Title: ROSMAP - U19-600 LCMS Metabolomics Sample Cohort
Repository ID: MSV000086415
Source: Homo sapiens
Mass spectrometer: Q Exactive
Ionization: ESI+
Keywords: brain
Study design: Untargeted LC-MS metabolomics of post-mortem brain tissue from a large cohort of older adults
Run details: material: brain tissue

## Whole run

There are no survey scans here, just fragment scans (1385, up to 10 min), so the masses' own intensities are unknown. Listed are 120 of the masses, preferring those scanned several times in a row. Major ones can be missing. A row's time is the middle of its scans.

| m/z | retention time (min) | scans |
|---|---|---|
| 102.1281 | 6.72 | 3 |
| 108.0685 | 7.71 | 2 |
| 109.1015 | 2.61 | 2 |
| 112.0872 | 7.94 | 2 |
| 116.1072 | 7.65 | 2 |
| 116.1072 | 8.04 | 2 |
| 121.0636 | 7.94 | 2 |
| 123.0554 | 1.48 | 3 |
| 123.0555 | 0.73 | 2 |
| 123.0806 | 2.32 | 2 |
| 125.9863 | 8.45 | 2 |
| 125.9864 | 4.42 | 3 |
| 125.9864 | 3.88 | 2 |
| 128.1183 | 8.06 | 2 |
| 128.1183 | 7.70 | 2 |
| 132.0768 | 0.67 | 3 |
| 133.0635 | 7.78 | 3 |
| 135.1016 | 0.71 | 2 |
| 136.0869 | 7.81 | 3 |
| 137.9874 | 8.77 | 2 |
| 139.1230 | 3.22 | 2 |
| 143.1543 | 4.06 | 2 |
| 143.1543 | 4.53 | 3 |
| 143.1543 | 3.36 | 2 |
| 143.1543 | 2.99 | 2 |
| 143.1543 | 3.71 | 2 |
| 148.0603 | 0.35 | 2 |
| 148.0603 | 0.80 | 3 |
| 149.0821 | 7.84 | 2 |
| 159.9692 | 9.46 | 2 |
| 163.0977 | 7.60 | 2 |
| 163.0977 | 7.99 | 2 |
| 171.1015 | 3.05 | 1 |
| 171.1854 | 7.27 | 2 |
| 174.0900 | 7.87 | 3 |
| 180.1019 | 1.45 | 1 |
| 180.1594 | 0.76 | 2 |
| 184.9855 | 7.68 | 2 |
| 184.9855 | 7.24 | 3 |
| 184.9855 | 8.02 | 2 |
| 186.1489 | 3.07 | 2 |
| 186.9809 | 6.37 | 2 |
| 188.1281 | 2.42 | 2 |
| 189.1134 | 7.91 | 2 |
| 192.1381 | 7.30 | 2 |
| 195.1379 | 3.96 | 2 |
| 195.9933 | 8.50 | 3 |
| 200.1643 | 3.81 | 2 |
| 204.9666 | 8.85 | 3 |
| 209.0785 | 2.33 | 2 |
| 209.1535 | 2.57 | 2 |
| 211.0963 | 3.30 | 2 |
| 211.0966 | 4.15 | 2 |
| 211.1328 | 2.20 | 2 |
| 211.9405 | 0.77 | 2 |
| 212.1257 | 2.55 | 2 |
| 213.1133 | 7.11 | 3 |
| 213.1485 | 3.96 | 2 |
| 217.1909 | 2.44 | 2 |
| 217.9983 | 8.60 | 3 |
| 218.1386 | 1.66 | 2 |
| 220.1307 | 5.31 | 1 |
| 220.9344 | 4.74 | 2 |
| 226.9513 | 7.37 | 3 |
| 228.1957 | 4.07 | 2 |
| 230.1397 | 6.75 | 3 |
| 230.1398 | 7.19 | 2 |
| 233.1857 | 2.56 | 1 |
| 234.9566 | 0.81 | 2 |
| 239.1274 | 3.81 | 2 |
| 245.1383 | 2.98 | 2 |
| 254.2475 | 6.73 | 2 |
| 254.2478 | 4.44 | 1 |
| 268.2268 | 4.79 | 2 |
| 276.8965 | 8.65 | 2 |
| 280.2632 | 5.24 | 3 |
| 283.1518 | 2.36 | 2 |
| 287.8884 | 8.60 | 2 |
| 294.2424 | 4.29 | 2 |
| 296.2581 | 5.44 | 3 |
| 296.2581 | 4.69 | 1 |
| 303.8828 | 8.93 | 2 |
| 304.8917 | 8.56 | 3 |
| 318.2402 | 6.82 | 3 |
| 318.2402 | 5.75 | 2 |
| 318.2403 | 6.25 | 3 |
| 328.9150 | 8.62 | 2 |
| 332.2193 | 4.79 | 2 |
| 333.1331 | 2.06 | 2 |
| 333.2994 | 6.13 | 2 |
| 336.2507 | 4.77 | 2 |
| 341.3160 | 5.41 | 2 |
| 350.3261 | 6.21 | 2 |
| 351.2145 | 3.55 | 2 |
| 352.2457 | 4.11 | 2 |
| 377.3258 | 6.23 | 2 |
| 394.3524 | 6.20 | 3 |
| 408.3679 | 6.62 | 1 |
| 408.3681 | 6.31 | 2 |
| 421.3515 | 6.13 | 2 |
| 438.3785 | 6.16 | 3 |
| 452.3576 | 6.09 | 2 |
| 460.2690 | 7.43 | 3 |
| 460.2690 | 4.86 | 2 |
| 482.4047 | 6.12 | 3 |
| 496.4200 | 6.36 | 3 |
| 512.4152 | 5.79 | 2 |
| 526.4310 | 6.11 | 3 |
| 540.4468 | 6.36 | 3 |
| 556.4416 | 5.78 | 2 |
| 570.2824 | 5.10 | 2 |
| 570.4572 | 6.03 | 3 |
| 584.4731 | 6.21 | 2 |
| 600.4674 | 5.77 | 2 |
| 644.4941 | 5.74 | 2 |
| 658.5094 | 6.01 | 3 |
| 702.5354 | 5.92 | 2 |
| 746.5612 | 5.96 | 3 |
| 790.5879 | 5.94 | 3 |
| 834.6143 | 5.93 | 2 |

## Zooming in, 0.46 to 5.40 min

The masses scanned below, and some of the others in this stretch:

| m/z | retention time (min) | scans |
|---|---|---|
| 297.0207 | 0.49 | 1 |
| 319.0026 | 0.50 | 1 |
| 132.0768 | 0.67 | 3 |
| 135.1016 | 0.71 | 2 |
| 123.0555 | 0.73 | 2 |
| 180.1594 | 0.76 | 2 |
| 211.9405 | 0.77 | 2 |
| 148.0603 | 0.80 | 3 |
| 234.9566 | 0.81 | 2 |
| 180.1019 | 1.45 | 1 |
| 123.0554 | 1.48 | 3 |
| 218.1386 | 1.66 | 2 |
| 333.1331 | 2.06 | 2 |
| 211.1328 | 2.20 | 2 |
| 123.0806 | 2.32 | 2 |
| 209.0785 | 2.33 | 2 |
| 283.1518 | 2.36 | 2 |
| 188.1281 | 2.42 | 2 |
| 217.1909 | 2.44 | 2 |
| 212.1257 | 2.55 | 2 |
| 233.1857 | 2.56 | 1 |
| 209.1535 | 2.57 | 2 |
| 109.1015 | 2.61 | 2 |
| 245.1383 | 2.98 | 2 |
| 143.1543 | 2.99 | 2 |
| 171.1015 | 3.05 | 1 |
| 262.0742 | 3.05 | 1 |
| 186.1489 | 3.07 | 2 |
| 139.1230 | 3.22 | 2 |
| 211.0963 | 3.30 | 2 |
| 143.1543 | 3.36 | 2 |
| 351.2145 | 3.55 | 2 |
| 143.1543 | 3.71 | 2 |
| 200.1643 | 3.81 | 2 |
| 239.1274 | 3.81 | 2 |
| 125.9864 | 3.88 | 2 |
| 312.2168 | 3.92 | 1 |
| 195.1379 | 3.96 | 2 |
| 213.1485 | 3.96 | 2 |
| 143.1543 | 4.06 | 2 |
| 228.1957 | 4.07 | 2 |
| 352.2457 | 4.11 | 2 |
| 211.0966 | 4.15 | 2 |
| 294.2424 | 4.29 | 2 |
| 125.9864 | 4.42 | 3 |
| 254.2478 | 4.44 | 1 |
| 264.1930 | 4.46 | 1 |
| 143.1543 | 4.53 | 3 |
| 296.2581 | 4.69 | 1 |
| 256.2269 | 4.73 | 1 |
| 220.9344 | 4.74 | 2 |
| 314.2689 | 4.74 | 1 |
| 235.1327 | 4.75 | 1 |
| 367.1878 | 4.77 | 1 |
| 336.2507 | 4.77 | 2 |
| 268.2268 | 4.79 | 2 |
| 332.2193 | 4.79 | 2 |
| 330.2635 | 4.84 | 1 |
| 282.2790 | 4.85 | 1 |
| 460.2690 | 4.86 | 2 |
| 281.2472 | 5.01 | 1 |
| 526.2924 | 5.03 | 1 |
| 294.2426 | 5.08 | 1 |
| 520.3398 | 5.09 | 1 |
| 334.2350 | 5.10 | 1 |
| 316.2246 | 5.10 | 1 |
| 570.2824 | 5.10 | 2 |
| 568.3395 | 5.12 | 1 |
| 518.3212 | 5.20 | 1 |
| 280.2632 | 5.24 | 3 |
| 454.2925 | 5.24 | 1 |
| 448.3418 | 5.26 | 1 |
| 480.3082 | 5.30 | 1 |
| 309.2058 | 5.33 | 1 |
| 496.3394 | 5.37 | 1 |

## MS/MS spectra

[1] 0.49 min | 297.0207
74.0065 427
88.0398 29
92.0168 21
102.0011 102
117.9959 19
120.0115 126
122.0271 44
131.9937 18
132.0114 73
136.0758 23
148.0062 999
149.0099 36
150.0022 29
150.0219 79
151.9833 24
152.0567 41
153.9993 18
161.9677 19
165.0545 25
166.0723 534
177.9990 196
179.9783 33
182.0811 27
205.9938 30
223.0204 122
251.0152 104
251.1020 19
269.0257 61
Tentatively O=CNC(CSSCC(NC=O)C(=O)O)C(=O)O (C8H12N2O6S2, [M+H]+). Likely class: Carboxylic acids and derivatives.
Fragment ions:
74.0065: C2H4NS+
102.0011: C3H4NOS+ (C5H9NO5S lost)
120.0115: C3H6NO2S+ (C5H7NO4S lost)
122.0271: C3H8NO2S+ (C5H5NO4S lost)
132.0114: C4H6NO2S+ (C4H7NO4S lost)
148.0062: C4H6NO3S+ (C4H7NO3S lost)
150.0219: C4H8NO3S+ (C4H5NO3S lost)
177.9990: C5H8NO2S2+ (C3H5NO4 lost)
223.0204: C6H11N2O3S2+ (C2H2O3 lost)
251.0152: C7H11N2O4S2+ (CH2O2 lost)
269.0257: C7H13N2O5S2+ (CO lost)
Possible structures for C8H12N2O6S2 [M+H]+ (probability):
O=CNC(CSSCC(NC=O)C(=O)O)C(=O)O (0.53)
other (0.47)

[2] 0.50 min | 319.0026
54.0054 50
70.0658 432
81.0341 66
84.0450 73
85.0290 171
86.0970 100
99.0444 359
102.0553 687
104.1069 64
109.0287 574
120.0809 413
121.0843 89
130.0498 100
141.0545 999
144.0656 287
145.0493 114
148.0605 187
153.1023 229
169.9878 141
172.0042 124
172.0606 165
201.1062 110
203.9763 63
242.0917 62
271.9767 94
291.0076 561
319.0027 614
Appears at about the same time as scan 1, and the two masses fit one molecule, C8H12N2O6S2, as [M+H]+ there and [M+Na]+ here. That would make the ion C8H12N2NaO6S2+.
Fragment ions:
70.0658: C4H8N+
81.0341: C5H5O+
84.0450: C4H6NO+
85.0290: C4H5O2+
86.0970: C5H12N+
99.0444: C5H7O2+
102.0553: C4H8NO2+
109.0287: C6H5O2+
120.0809: C8H10N+ (H2NNaO6S2 lost)
130.0498: C5H8NO3+ (C3H4NNaO3S2 lost)
141.0545: C7H9O3+ (CH3N2NaO3S2 lost)
144.0656: C6H10NO3+ (C2H2NNaO3S2 lost)
145.0493: C6H9O4+ (C2H3N2NaO2S2 lost)
148.0605: C5H10NO4+ (C3H2NNaO2S2 lost)
169.9878: C4H5NNaO3S+ (C4H7NO3S lost)
172.0042: C4H7NNaO3S+ (C4H5NO3S lost)
172.0606: C7H10NO4+ (CH2NNaO2S2 lost)
203.9763: C4H7NNaO3S2+ (C4H5NO3 lost)
291.0076: C7H12N2NaO5S2+ (CO lost)
319.0027: C8H12N2NaO6S2+ (precursor)

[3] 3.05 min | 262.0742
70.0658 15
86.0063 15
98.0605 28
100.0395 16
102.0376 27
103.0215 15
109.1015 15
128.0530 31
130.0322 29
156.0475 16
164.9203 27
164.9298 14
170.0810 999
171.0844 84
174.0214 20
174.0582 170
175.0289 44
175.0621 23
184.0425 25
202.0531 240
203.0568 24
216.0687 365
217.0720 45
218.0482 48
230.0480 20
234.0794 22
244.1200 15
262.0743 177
Ion formula C10H16NO5S+; adduct and structure open. Likely class: Carboxylic acids and derivatives.
Fragment ions:
170.0810: C8H12NO3+ (C2H4O2S lost)
174.0582: C7H12NO2S+ (C3H4O3 lost)
202.0531: C8H12NO3S+ (C2H4O2 lost)
216.0687: C9H14NO3S+ (CH2O2 lost)
218.0482: C8H12NO4S+ (C2H4O lost)
262.0743: C10H16NO5S+ (precursor)
Possible structures for C10H17NO6S [M+H-H2O]+ (probability):
O=C(O)CCCC(NC(CCS)C(=O)O)C(=O)O (0.06)
CSCCC(NC(CCC(=O)O)C(=O)O)C(=O)O (0.04)
other (0.90)

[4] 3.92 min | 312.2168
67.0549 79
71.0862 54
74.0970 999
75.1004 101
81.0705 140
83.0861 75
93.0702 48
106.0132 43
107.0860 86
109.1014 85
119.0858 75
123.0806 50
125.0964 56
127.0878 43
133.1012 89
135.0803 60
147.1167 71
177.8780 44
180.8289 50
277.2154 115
Ion formula C17H30NO4+; adduct and structure open.
Fragment ions:
67.0549: C5H7+
71.0862: C5H11+
74.0970: C4H12N+
81.0705: C6H9+
83.0861: C6H11+
93.0702: C7H9+
106.0132: C2H4NO4+
107.0860: C8H11+
109.1014: C8H13+
119.0858: C9H11+ (C8H19NO4 lost)
123.0806: C8H11O+ (C9H19NO3 lost)
125.0964: C8H13O+ (C9H17NO3 lost)
133.1012: C10H13+ (C7H17NO4 lost)
135.0803: C9H11O+ (C8H19NO3 lost)
147.1167: C11H15+ (C6H15NO4 lost)

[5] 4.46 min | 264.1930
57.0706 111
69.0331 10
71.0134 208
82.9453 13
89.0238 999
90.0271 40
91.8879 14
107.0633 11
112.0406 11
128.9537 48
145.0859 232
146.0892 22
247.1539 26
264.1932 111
Ion formula C14H27NNaO2+; adduct and structure open. This ion alone may not settle the call.
Fragment ions:
57.0706: C4H9+
71.0134: C3H3O2+ (C11H24NNa lost)
264.1932: C14H27NNaO2+ (precursor)

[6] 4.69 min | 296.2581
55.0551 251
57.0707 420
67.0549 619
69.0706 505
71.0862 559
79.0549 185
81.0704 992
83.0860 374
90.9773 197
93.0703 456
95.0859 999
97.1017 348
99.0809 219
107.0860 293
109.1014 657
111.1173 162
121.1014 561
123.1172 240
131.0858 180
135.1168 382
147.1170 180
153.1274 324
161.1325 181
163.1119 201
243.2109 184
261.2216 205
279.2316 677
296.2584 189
Ion formula C18H34NO2+; adduct and structure open.
Fragment ions:
55.0551: C4H7+
57.0707: C4H9+
67.0549: C5H7+
69.0706: C5H9+
71.0862: C5H11+
79.0549: C6H7+
81.0704: C6H9+
83.0860: C6H11+
93.0703: C7H9+
95.0859: C7H11+
97.1017: C7H13+ (C11H21NO2 lost)
99.0809: C6H11O+ (C12H23NO lost)
107.0860: C8H11+ (C10H23NO2 lost)
109.1014: C8H13+ (C10H21NO2 lost)
111.1173: C8H15+ (C10H19NO2 lost)
121.1014: C9H13+ (C9H21NO2 lost)
123.1172: C9H15+ (C9H19NO2 lost)
131.0858: C10H11+
135.1168: C10H15+ (C8H19NO2 lost)
147.1170: C11H15+
153.1274: C10H17O+ (C8H17NO lost)
161.1325: C12H17+
243.2109: C18H27+ (2 H2O + NH3 lost)
261.2216: C18H29O+ (H2O + NH3 lost)
279.2316: C18H31O2+ (NH3 lost)
296.2584: C18H34NO2+ (precursor)

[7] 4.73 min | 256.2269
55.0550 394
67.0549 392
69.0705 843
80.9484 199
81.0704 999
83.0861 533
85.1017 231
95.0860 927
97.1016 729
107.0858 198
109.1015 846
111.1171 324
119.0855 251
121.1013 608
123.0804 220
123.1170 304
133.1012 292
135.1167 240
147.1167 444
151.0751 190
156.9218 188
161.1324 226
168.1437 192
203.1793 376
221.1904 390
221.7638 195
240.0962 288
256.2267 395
Ion formula C15H30NO2+; adduct and structure open.
Fragment ions:
55.0550: C4H7+
67.0549: C5H7+ (C10H23NO2 lost)
69.0705: C5H9+ (C10H21NO2 lost)
81.0704: C6H9+ (C9H21NO2 lost)
83.0861: C6H11+ (C9H19NO2 lost)
85.1017: C6H13+ (C9H17NO2 lost)
95.0860: C7H11+ (C8H19NO2 lost)
97.1016: C7H13+ (C8H17NO2 lost)
107.0858: C8H11+
109.1015: C8H13+ (C7H17NO2 lost)
111.1171: C8H15+ (C7H15NO2 lost)
119.0855: C9H11+
121.1013: C9H13+
123.0804: C8H11O+
123.1170: C9H15+ (C6H15NO2 lost)
133.1012: C10H13+
135.1167: C10H15+
161.1324: C12H17+
203.1793: C15H23+ (2 H2O + NH3 lost)
221.1904: C15H25O+ (H2O + NH3 lost)
256.2267: C15H30NO2+ (precursor)

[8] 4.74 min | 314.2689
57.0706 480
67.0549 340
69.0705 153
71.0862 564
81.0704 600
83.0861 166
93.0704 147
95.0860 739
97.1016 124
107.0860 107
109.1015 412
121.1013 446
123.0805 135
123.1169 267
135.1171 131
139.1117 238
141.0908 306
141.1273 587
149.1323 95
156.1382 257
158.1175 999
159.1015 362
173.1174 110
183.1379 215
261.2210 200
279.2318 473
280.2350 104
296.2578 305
Ion formula C18H36NO3+; adduct and structure open.
Fragment ions:
57.0706: C4H9+
67.0549: C5H7+
69.0705: C5H9+
71.0862: C5H11+
81.0704: C6H9+
83.0861: C6H11+
93.0704: C7H9+
95.0860: C7H11+
97.1016: C7H13+
107.0860: C8H11+
109.1015: C8H13+
121.1013: C9H13+
123.0805: C8H11O+
123.1169: C9H15+ (C9H21NO3 lost)
135.1171: C10H15+
139.1117: C9H15O+ (C9H21NO2 lost)
141.0908: C8H13O2+ (C10H23NO lost)
141.1273: C9H17O+ (C9H19NO2 lost)
149.1323: C11H17+
156.1382: C9H18NO+ (C9H18O2 lost)
158.1175: C8H16NO2+ (C10H20O lost)
159.1015: C8H15O3+ (C10H21N lost)
173.1174: C9H17O3+ (C9H19N lost)
183.1379: C11H19O2+ (C7H17NO lost)
261.2210: C18H29O+ (2 H2O + NH3 lost)
279.2318: C18H31O2+ (H2O + NH3 lost)
296.2578: C18H34NO2+ (H2O lost)

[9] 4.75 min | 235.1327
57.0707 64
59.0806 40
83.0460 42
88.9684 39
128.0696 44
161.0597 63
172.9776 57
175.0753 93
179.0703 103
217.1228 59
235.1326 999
Ion formula C14H19O3+; adduct and structure open.
Fragment ions:
57.0707: C4H9+ (C10H10O3 lost)
161.0597: C10H9O2+ (C4H10O lost)
175.0753: C11H11O2+ (C3H8O lost)
179.0703: C10H11O3+ (C4H8 lost)
217.1228: C14H17O2+ (H2O lost)
235.1326: C14H19O3+ (precursor)
Possible structures for C14H18O3 [M+H]+ (probability):
7-hydroxy-2,2-dimethyl-8-propyl-3H-chromen-4-one, CCCc1c(O)ccc2c1OC(C)(C)CC2=O (0.12)
CC1(C)CCc2cc3c(cc2O1)OCCC3O (0.11)
5-hydroxy-2,2-dimethyl-7-propan-2-yl-3H-chromen-4-one, CC(C)c1cc(O)c2c(c1)OC(C)(C)CC2=O (0.09)
5-hydroxy-2,2-dimethyl-7-propyl-3H-chromen-4-one, CCCc1cc(O)c2c(c1)OC(C)(C)CC2=O (0.05)
other (0.63)

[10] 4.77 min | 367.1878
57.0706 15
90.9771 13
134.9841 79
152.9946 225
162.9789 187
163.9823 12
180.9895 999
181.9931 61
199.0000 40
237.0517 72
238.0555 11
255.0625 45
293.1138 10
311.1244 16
C16H32O7P+; most likely C16H31O7P as [M+H]+. No structure assigned. Likely class: Organic phosphonic acids and derivatives.
Fragment ions:
134.9841: C3H4O4P+
152.9946: C3H6O5P+
162.9789: C4H4O5P+
180.9895: C4H6O6P+ (C12H26O lost)
237.0517: C8H14O6P+ (C8H18O lost)
255.0625: C8H16O7P+ (C8H16 lost)
Possible structures for C16H31O7P [M+H]+ (probability):
CCCCOC(=O)CC(C(=O)O)P(=O)(OCCCC)OCCCC (in silico) (0.07)
CCCCOC(=O)CC(C(=O)OCCCC)P(=O)(OCC)OCC (in silico) (0.05)
other (0.88)

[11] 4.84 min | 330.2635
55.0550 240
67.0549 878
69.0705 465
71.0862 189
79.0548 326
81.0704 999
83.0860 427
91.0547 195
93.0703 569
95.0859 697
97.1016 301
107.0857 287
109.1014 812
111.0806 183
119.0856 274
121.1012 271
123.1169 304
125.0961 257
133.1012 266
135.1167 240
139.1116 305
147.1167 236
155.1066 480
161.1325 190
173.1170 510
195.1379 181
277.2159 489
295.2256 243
C18H36NO4+; most likely C18H32O4 as [M+NH4]+. No structure assigned.
Fragment ions:
55.0550: C4H7+
67.0549: C5H7+
69.0705: C5H9+
71.0862: C5H11+
79.0548: C6H7+
81.0704: C6H9+
83.0860: C6H11+
91.0547: C7H7+
93.0703: C7H9+
95.0859: C7H11+
97.1016: C7H13+
107.0857: C8H11+
109.1014: C8H13+
111.0806: C7H11O+
119.0856: C9H11+
121.1012: C9H13+
123.1169: C9H15+
125.0961: C8H13O+
133.1012: C10H13+
135.1167: C10H15+
139.1116: C9H15O+ (C9H21NO3 lost)
147.1167: C11H15+
155.1066: C9H15O2+ (C9H21NO2 lost)
161.1325: C12H17+
173.1170: C9H17O3+ (C9H19NO lost)
277.2159: C18H29O2+ (2 H2O + NH3 lost)

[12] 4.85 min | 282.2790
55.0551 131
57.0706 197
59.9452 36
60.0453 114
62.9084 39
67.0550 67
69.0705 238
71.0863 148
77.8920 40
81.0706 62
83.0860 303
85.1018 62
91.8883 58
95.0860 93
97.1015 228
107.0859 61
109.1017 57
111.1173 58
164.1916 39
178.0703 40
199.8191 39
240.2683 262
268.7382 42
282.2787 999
Ion formula C18H36NO+; adduct and structure open.
Fragment ions:
55.0551: C4H7+
57.0706: C4H9+
60.0453: C2H6NO+
67.0550: C5H7+
69.0705: C5H9+
71.0863: C5H11+
81.0706: C6H9+
83.0860: C6H11+ (C12H25NO lost)
85.1018: C6H13+ (C12H23NO lost)
95.0860: C7H11+ (C11H25NO lost)
97.1015: C7H13+ (C11H23NO lost)
107.0859: C8H11+
109.1017: C8H13+ (C10H23NO lost)
111.1173: C8H15+ (C10H21NO lost)
240.2683: C16H34N+ (C2H2O lost)
282.2787: C18H36NO+ (precursor)
Possible structures (probability):
N-[(E)-hexadec-2-enyl]acetamide, CCCCCCCCCCCCCC=CCNC(C)=O as [M+H]+ (0.26)
N-[(2S,3R)-3-hydroxyhexadecan-2-yl]acetamide, CCCCCCCCCCCCCC(O)C(C)NC(C)=O as [M+H-H2O]+ (0.08)
other (0.66)

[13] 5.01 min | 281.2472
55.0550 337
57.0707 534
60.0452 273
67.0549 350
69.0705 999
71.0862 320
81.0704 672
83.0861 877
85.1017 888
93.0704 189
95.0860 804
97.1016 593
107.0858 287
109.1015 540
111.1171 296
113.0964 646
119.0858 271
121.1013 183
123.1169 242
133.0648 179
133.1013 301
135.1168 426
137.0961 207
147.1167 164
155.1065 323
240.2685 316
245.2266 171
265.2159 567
Ion formula C18H33O2+; adduct and structure open. Likely class: Fatty Acyls.
Fragment ions:
55.0550: C4H7+
57.0707: C4H9+
67.0549: C5H7+
69.0705: C5H9+
71.0862: C5H11+
81.0704: C6H9+
83.0861: C6H11+ (C12H22O2 lost)
85.1017: C6H13+ (C12H20O2 lost)
93.0704: C7H9+ (C11H24O2 lost)
95.0860: C7H11+ (C11H22O2 lost)
97.1016: C7H13+ (C11H20O2 lost)
107.0858: C8H11+ (C10H22O2 lost)
109.1015: C8H13+ (C10H20O2 lost)
111.1171: C8H15+ (C10H18O2 lost)
113.0964: C7H13O+ (C11H20O lost)
119.0858: C9H11+
121.1013: C9H13+ (C9H20O2 lost)
123.1169: C9H15+ (C9H18O2 lost)
133.1013: C10H13+
135.1168: C10H15+ (C8H18O2 lost)
137.0961: C9H13O+ (C9H20O lost)
147.1167: C11H15+
155.1065: C9H15O2+ (C9H18 lost)
245.2266: C18H29+ (2 H2O lost)
265.2159: C17H29O2+ (CH4 lost)

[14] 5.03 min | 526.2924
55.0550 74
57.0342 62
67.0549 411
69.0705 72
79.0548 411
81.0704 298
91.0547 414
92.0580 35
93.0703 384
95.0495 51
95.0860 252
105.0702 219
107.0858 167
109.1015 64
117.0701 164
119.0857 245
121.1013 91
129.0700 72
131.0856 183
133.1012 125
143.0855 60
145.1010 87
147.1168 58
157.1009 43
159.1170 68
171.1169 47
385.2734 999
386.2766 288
Fragments are those of a lysophosphatidylethanolamine. Mass fits LPE 22:6, C27H44NO7P, as [M+H]+.
Fragment ions:
55.0550: C4H7+
57.0342: C3H5O+
67.0549: C5H7+
69.0705: C5H9+
79.0548: C6H7+
81.0704: C6H9+
91.0547: C7H7+
93.0703: C7H9+
95.0495: C6H7O+
95.0860: C7H11+
105.0702: C8H9+
107.0858: C8H11+
109.1015: C8H13+
117.0701: C9H9+
119.0857: C9H11+
121.1013: C9H13+
129.0700: C10H9+
131.0856: C10H11+
133.1012: C10H13+
143.0855: C11H11+
145.1010: C11H13+
147.1168: C11H15+
157.1009: C12H13+
159.1170: C12H15+
171.1169: C13H15+
385.2734: C25H37O3+ (C2H8NO4P lost)

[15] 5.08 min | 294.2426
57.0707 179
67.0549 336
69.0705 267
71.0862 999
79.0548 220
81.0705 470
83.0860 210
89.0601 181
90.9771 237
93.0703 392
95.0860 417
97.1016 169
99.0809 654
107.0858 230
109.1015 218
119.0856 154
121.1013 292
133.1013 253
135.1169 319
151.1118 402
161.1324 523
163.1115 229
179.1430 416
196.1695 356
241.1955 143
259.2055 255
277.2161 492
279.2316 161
Tentatively the lipid FA 18:3;O amide (C18H31NO2, [M+H]+).
Fragment ions:
57.0707: C4H9+
67.0549: C5H7+
69.0705: C5H9+
71.0862: C5H11+
79.0548: C6H7+
81.0705: C6H9+
83.0860: C6H11+
93.0703: C7H9+
95.0860: C7H11+ (C11H21NO2 lost)
97.1016: C7H13+ (C11H19NO2 lost)
99.0809: C6H11O+ (C12H21NO lost)
107.0858: C8H11+ (C10H21NO2 lost)
109.1015: C8H13+ (C10H19NO2 lost)
119.0856: C9H11+ (C9H21NO2 lost)
121.1013: C9H13+ (C9H19NO2 lost)
133.1013: C10H13+ (C8H19NO2 lost)
135.1169: C10H15+ (C8H17NO2 lost)
151.1118: C10H15O+ (C8H17NO lost)
161.1324: C12H17+ (C6H15NO2 lost)
163.1115: C11H15O+ (C7H17NO lost)
179.1430: C12H19O+ (C6H13NO lost)
196.1695: C12H22NO+ (C6H10O lost)
241.1955: C18H25+ (2 H2O + NH3 lost)
259.2055: C18H27O+ (H2O + NH3 lost)
277.2161: C18H29O2+ (NH3 lost)

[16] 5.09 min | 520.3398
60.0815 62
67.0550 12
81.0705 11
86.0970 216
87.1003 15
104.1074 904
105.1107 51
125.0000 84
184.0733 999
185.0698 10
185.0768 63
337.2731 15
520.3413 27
Lipid: LPC 18:2 (C26H50NO7P, [M+H]+).
Fragment ions:
60.0815: C3H10N+
86.0970: C5H12N+
104.1074: C5H14NO+
125.0000: C2H6O4P+
184.0733: C5H15NO4P+
520.3413: C26H51NO7P+ (precursor)

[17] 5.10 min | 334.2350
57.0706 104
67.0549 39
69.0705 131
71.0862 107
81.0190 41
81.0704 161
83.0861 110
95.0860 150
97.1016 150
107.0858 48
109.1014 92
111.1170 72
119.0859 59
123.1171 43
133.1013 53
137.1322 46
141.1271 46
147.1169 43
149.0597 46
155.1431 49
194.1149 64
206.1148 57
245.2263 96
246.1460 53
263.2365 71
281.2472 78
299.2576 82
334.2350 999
Ion formula C18H33NNaO3+; adduct and structure open. This ion alone may not settle the call.
Fragment ions:
57.0706: C4H9+
67.0549: C5H7+
69.0705: C5H9+
71.0862: C5H11+
81.0704: C6H9+
83.0861: C6H11+
95.0860: C7H11+
97.1016: C7H13+
107.0858: C8H11+
109.1014: C8H13+
111.1170: C8H15+
119.0859: C9H11+
123.1171: C9H15+
133.1013: C10H13+
137.1322: C10H17+ (C8H16NNaO3 lost)
141.1271: C9H17O+ (C9H16NNaO2 lost)
147.1169: C11H15+
149.0597: C9H9O2+
155.1431: C10H19O+ (C8H14NNaO2 lost)
194.1149: C9H17NNaO2+ (C9H16O lost)
206.1148: C10H17NNaO2+ (C8H16O lost)
245.2263: C18H29+
246.1460: C13H21NNaO2+ (C5H12O lost)
263.2365: C18H31O+ (H2NNaO2 lost)
281.2472: C18H33O2+ (NNaO lost)
334.2350: C18H33NNaO3+ (precursor)

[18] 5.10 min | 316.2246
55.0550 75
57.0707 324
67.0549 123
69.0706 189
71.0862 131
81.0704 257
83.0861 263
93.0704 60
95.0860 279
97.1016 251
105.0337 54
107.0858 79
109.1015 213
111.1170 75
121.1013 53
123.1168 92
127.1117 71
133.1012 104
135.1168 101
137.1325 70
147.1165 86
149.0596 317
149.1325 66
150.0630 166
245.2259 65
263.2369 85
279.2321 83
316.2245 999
Appears at about the same time as scan 15, and together they fit one molecule, C18H31NO2, as [M+H]+ there and [M+Na]+ here. The ion is then C18H31NNaO2+.
Fragment ions:
55.0550: C4H7+
57.0707: C4H9+
67.0549: C5H7+
69.0706: C5H9+
71.0862: C5H11+
81.0704: C6H9+
83.0861: C6H11+
93.0704: C7H9+
95.0860: C7H11+
97.1016: C7H13+
105.0337: C7H5O+
107.0858: C8H11+
109.1015: C8H13+
111.1170: C8H15+
121.1013: C9H13+ (C9H18NNaO2 lost)
123.1168: C9H15+ (C9H16NNaO2 lost)
127.1117: C8H15O+ (C10H16NNaO lost)
133.1012: C10H13+ (C8H18NNaO2 lost)
135.1168: C10H15+ (C8H16NNaO2 lost)
137.1325: C10H17+ (C8H14NNaO2 lost)
147.1165: C11H15+ (C7H16NNaO2 lost)
149.0596: C9H9O2+
149.1325: C11H17+ (C7H14NNaO2 lost)
245.2259: C18H29+ (H2NNaO2 lost)
263.2369: C18H31O+ (NNaO lost)
279.2321: C18H31O2+ (NNa lost)
316.2245: C18H31NNaO2+ (precursor)

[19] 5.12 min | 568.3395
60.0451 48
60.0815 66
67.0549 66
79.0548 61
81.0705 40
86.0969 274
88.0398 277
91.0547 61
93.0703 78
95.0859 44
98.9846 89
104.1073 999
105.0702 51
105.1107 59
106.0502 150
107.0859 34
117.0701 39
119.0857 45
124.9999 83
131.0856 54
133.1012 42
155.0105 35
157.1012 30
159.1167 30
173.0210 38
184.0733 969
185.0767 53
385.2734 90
[M+H]+ of LPC 22:6, C30H50NO7P (rule-based lipid annotation). The chain is known only by its carbons and double bonds.
Fragment ions:
60.0451: C2H6NO+
60.0815: C3H10N+
67.0549: C5H7+
79.0548: C6H7+
81.0705: C6H9+
86.0969: C5H12N+
88.0398: C3H6NO2+
91.0547: C7H7+
93.0703: C7H9+
95.0859: C7H11+
98.9846: H4O4P+
104.1073: C5H14NO+
105.0702: C8H9+
106.0502: C3H8NO3+
119.0857: C9H11+
124.9999: C2H6O4P+
131.0856: C10H11+
133.1012: C10H13+
184.0733: C5H15NO4P+
385.2734: C25H37O3+ (C5H14NO4P lost)

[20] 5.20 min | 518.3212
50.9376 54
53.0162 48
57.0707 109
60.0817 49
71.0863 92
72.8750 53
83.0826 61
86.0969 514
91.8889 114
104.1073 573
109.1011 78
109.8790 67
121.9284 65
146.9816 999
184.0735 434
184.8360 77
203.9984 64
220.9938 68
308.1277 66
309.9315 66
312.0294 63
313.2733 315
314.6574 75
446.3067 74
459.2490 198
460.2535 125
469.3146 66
Level 3: C24H50NO7P | [M+Na]+ | LPC 16:0 or isomer. The spectrum gives chain length, not branching or attachment site.
Fragment ions:
57.0707: C4H9+
60.0817: C3H10N+
71.0863: C5H11+
86.0969: C5H12N+
104.1073: C5H14NO+
109.1011: C8H13+
146.9816: C2H5NaO4P+
313.2733: C19H37O3+
459.2490: C21H41NaO7P+ (C3H9N lost)

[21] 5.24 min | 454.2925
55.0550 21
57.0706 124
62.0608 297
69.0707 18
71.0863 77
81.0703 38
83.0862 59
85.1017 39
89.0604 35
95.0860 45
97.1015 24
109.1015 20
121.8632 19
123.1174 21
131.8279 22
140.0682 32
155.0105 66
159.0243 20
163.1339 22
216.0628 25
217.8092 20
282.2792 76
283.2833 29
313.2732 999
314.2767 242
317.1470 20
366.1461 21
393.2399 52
[M+H]+ of LPE 16:0, C21H44NO7P (rule-based lipid annotation).
Fragment ions:
57.0706: C4H9+
62.0608: C2H8NO+
71.0863: C5H11+
83.0862: C6H11+
95.0860: C7H11+
155.0105: C3H8O5P+
282.2792: C18H36NO+ (C3H9O6P lost)
313.2732: C19H37O3+ (C2H8NO4P lost)
393.2399: C19H38O6P+ (C2H7NO lost)

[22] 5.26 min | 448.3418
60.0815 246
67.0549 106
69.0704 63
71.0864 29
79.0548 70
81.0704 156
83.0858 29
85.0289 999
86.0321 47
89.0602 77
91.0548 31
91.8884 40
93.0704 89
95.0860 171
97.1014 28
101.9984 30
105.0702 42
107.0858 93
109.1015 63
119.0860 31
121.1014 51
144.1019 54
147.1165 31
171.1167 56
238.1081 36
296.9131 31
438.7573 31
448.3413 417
Lipid CAR 20:4 (C27H45NO4, [M+H]+), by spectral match.
Fragment ions:
60.0815: C3H10N+
67.0549: C5H7+
69.0704: C5H9+
79.0548: C6H7+
81.0704: C6H9+
83.0858: C6H11+
85.0289: C4H5O2+
91.0548: C7H7+
93.0704: C7H9+
95.0860: C7H11+
97.1014: C7H13+
105.0702: C8H9+
107.0858: C8H11+
109.1015: C8H13+
119.0860: C9H11+
448.3413: C27H46NO4+ (precursor)

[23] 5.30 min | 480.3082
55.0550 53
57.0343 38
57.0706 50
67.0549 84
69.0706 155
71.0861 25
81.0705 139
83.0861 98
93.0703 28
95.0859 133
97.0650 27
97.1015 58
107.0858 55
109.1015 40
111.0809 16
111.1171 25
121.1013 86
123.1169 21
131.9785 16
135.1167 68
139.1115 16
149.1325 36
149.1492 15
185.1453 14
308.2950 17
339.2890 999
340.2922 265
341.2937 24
Level 3: LPE 18:1 | C23H46NO7P | [M+H]+.
Fragment ions:
55.0550: C4H7+
57.0706: C4H9+
67.0549: C5H7+
69.0706: C5H9+
81.0705: C6H9+
83.0861: C6H11+
95.0859: C7H11+
97.1015: C7H13+
107.0858: C8H11+
109.1015: C8H13+
121.1013: C9H13+
135.1167: C10H15+
339.2890: C21H39O3+ (C2H8NO4P lost)

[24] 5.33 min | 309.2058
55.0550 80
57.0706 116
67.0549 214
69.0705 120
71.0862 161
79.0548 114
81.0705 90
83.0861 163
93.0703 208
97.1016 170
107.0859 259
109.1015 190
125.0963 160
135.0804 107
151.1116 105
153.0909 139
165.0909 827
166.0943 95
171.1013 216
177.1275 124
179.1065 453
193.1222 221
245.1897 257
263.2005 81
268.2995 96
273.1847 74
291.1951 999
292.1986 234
Ion formula C18H29O4+; adduct and structure open.
Fragment ions:
55.0550: C4H7+
57.0706: C4H9+
67.0549: C5H7+
69.0705: C5H9+
71.0862: C5H11+
79.0548: C6H7+
81.0705: C6H9+
83.0861: C6H11+
93.0703: C7H9+
97.1016: C7H13+
107.0859: C8H11+
109.1015: C8H13+
125.0963: C8H13O+ (C10H16O3 lost)
135.0804: C9H11O+ (C9H18O3 lost)
151.1116: C10H15O+ (C8H14O3 lost)
153.0909: C9H13O2+ (C9H16O2 lost)
165.0909: C10H13O2+ (C8H16O2 lost)
171.1013: C9H15O3+ (C9H14O lost)
177.1275: C12H17O+ (C6H12O3 lost)
179.1065: C11H15O2+ (C7H14O2 lost)
193.1222: C12H17O2+ (C6H12O2 lost)
245.1897: C17H25O+ (CH2O2 + H2O lost)
263.2005: C17H27O2+ (CH2O2 lost)
273.1847: C18H25O2+ (2 H2O lost)
291.1951: C18H27O3+ (H2O lost)

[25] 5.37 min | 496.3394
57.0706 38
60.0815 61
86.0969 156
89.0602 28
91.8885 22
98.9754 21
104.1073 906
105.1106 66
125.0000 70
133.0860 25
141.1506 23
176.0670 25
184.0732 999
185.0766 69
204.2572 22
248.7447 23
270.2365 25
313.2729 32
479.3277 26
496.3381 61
Level 3: LPC 16:0 | C24H50NO7P | [M+H]+.
Fragment ions:
60.0815: C3H10N+
86.0969: C5H12N+
104.1073: C5H14NO+
125.0000: C2H6O4P+
184.0732: C5H15NO4P+
496.3381: C24H51NO7P+ (precursor)

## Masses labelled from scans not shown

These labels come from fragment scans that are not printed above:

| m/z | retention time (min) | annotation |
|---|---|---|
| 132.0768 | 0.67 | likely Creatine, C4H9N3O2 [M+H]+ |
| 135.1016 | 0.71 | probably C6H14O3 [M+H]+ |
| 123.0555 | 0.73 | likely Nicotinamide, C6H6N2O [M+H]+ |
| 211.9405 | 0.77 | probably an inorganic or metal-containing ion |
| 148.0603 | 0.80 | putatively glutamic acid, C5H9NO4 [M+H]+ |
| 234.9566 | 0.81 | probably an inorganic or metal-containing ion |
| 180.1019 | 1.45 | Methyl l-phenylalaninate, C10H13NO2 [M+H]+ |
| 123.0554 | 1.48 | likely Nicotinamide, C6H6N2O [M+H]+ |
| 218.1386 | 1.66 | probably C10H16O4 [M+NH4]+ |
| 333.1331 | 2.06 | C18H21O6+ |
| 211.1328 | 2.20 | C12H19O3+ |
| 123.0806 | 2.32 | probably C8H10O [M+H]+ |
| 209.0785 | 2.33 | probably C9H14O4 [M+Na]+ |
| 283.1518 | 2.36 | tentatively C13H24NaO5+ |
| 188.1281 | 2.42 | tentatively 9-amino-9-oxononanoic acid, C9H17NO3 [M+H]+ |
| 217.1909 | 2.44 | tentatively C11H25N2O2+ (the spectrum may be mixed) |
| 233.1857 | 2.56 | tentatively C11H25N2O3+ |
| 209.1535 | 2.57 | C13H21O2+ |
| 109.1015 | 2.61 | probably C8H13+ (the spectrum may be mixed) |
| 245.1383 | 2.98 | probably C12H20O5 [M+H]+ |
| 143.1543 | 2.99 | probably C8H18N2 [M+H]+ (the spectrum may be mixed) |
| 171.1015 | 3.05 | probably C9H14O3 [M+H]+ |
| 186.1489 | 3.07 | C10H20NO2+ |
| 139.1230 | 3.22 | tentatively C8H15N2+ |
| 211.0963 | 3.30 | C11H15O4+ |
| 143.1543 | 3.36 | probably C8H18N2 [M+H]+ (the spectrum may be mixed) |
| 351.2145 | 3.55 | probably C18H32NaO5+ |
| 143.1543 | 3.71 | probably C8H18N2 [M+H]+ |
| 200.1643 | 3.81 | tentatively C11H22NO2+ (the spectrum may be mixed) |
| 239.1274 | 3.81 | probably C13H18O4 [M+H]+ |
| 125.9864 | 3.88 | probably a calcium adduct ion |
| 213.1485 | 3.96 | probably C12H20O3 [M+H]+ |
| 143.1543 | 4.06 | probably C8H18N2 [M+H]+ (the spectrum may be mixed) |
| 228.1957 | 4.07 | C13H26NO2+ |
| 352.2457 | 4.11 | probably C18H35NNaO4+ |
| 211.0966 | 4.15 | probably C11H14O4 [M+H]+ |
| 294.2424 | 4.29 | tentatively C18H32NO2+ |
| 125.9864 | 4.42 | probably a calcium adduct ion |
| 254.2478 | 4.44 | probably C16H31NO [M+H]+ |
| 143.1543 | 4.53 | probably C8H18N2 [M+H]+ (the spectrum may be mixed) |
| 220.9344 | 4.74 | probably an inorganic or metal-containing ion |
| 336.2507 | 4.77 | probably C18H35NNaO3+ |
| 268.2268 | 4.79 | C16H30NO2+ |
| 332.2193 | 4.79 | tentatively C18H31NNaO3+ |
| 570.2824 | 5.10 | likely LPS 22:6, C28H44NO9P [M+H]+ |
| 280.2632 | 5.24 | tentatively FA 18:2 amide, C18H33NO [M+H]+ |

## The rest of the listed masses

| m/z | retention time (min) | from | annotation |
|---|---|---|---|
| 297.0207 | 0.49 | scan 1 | tentatively O=CNC(CSSCC(NC=O)C(=O)O)C(=O)O, C8H12N2O6S2 [M+H]+ |
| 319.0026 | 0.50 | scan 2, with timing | probably [M+Na]+ of the molecule that gives 297.0207 (tentatively O=CNC(CSSCC(NC=O)C(=O)O)C(=O)O) |
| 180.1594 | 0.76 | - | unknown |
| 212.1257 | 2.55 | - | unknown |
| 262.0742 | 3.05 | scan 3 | C10H16NO5S+ |
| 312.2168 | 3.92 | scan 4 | C17H30NO4+ |
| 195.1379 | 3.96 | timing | probably [M+H-H2O]+ of the molecule that gives 213.1485 (C12H20O3) |
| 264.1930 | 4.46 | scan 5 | probably C14H27NNaO2+ |
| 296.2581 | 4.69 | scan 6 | C18H34NO2+ |
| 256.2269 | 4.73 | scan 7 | C15H30NO2+ |
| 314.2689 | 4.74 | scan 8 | C18H36NO3+ |
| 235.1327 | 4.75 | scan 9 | C14H19O3+ |
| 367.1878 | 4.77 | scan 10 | probably C16H31O7P [M+H]+ |
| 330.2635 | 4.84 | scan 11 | probably C18H32O4 [M+NH4]+ |
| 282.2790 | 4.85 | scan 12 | C18H36NO+ |
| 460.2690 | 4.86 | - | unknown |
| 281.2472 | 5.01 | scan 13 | C18H33O2+ |
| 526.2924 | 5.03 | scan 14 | LPE 22:6, C27H44NO7P [M+H]+ |
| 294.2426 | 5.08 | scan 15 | tentatively FA 18:3;O amide, C18H31NO2 [M+H]+ |
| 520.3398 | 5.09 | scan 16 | LPC 18:2, C26H50NO7P [M+H]+ |
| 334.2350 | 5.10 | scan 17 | probably C18H33NNaO3+ |
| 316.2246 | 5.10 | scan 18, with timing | probably [M+Na]+ of the molecule that gives 294.2426 (tentatively FA 18:3;O amide) |
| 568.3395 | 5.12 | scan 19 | LPC 22:6, C30H50NO7P [M+H]+ |
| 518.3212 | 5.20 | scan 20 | tentatively LPC 16:0 or an isomer, C24H50NO7P [M+Na]+ |
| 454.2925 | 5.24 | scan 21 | LPE 16:0, C21H44NO7P [M+H]+ |
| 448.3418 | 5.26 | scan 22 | putatively CAR 20:4, C27H45NO4 [M+H]+ |
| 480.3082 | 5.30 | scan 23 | LPE 18:1, C23H46NO7P [M+H]+ |
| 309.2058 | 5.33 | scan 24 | C18H29O4+ |
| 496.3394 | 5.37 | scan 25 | LPC 16:0, C24H50NO7P [M+H]+ |

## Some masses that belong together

- At 0.49 min, 2 masses probably come from one molecule, tentatively O=CNC(CSSCC(NC=O)C(=O)O)C(=O)O (C8H12N2O6S2): 297.0207 [M+H]+ and 319.0026 [M+Na]+.
- At 3.96 min, 2 masses probably come from one molecule, C12H20O3: 213.1485 [M+H]+ and 195.1379 [M+H-H2O]+.
- At 5.08 min, 2 masses probably come from one molecule, tentatively FA 18:3;O amide (C18H31NO2): 294.2426 [M+H]+ and 316.2246 [M+Na]+.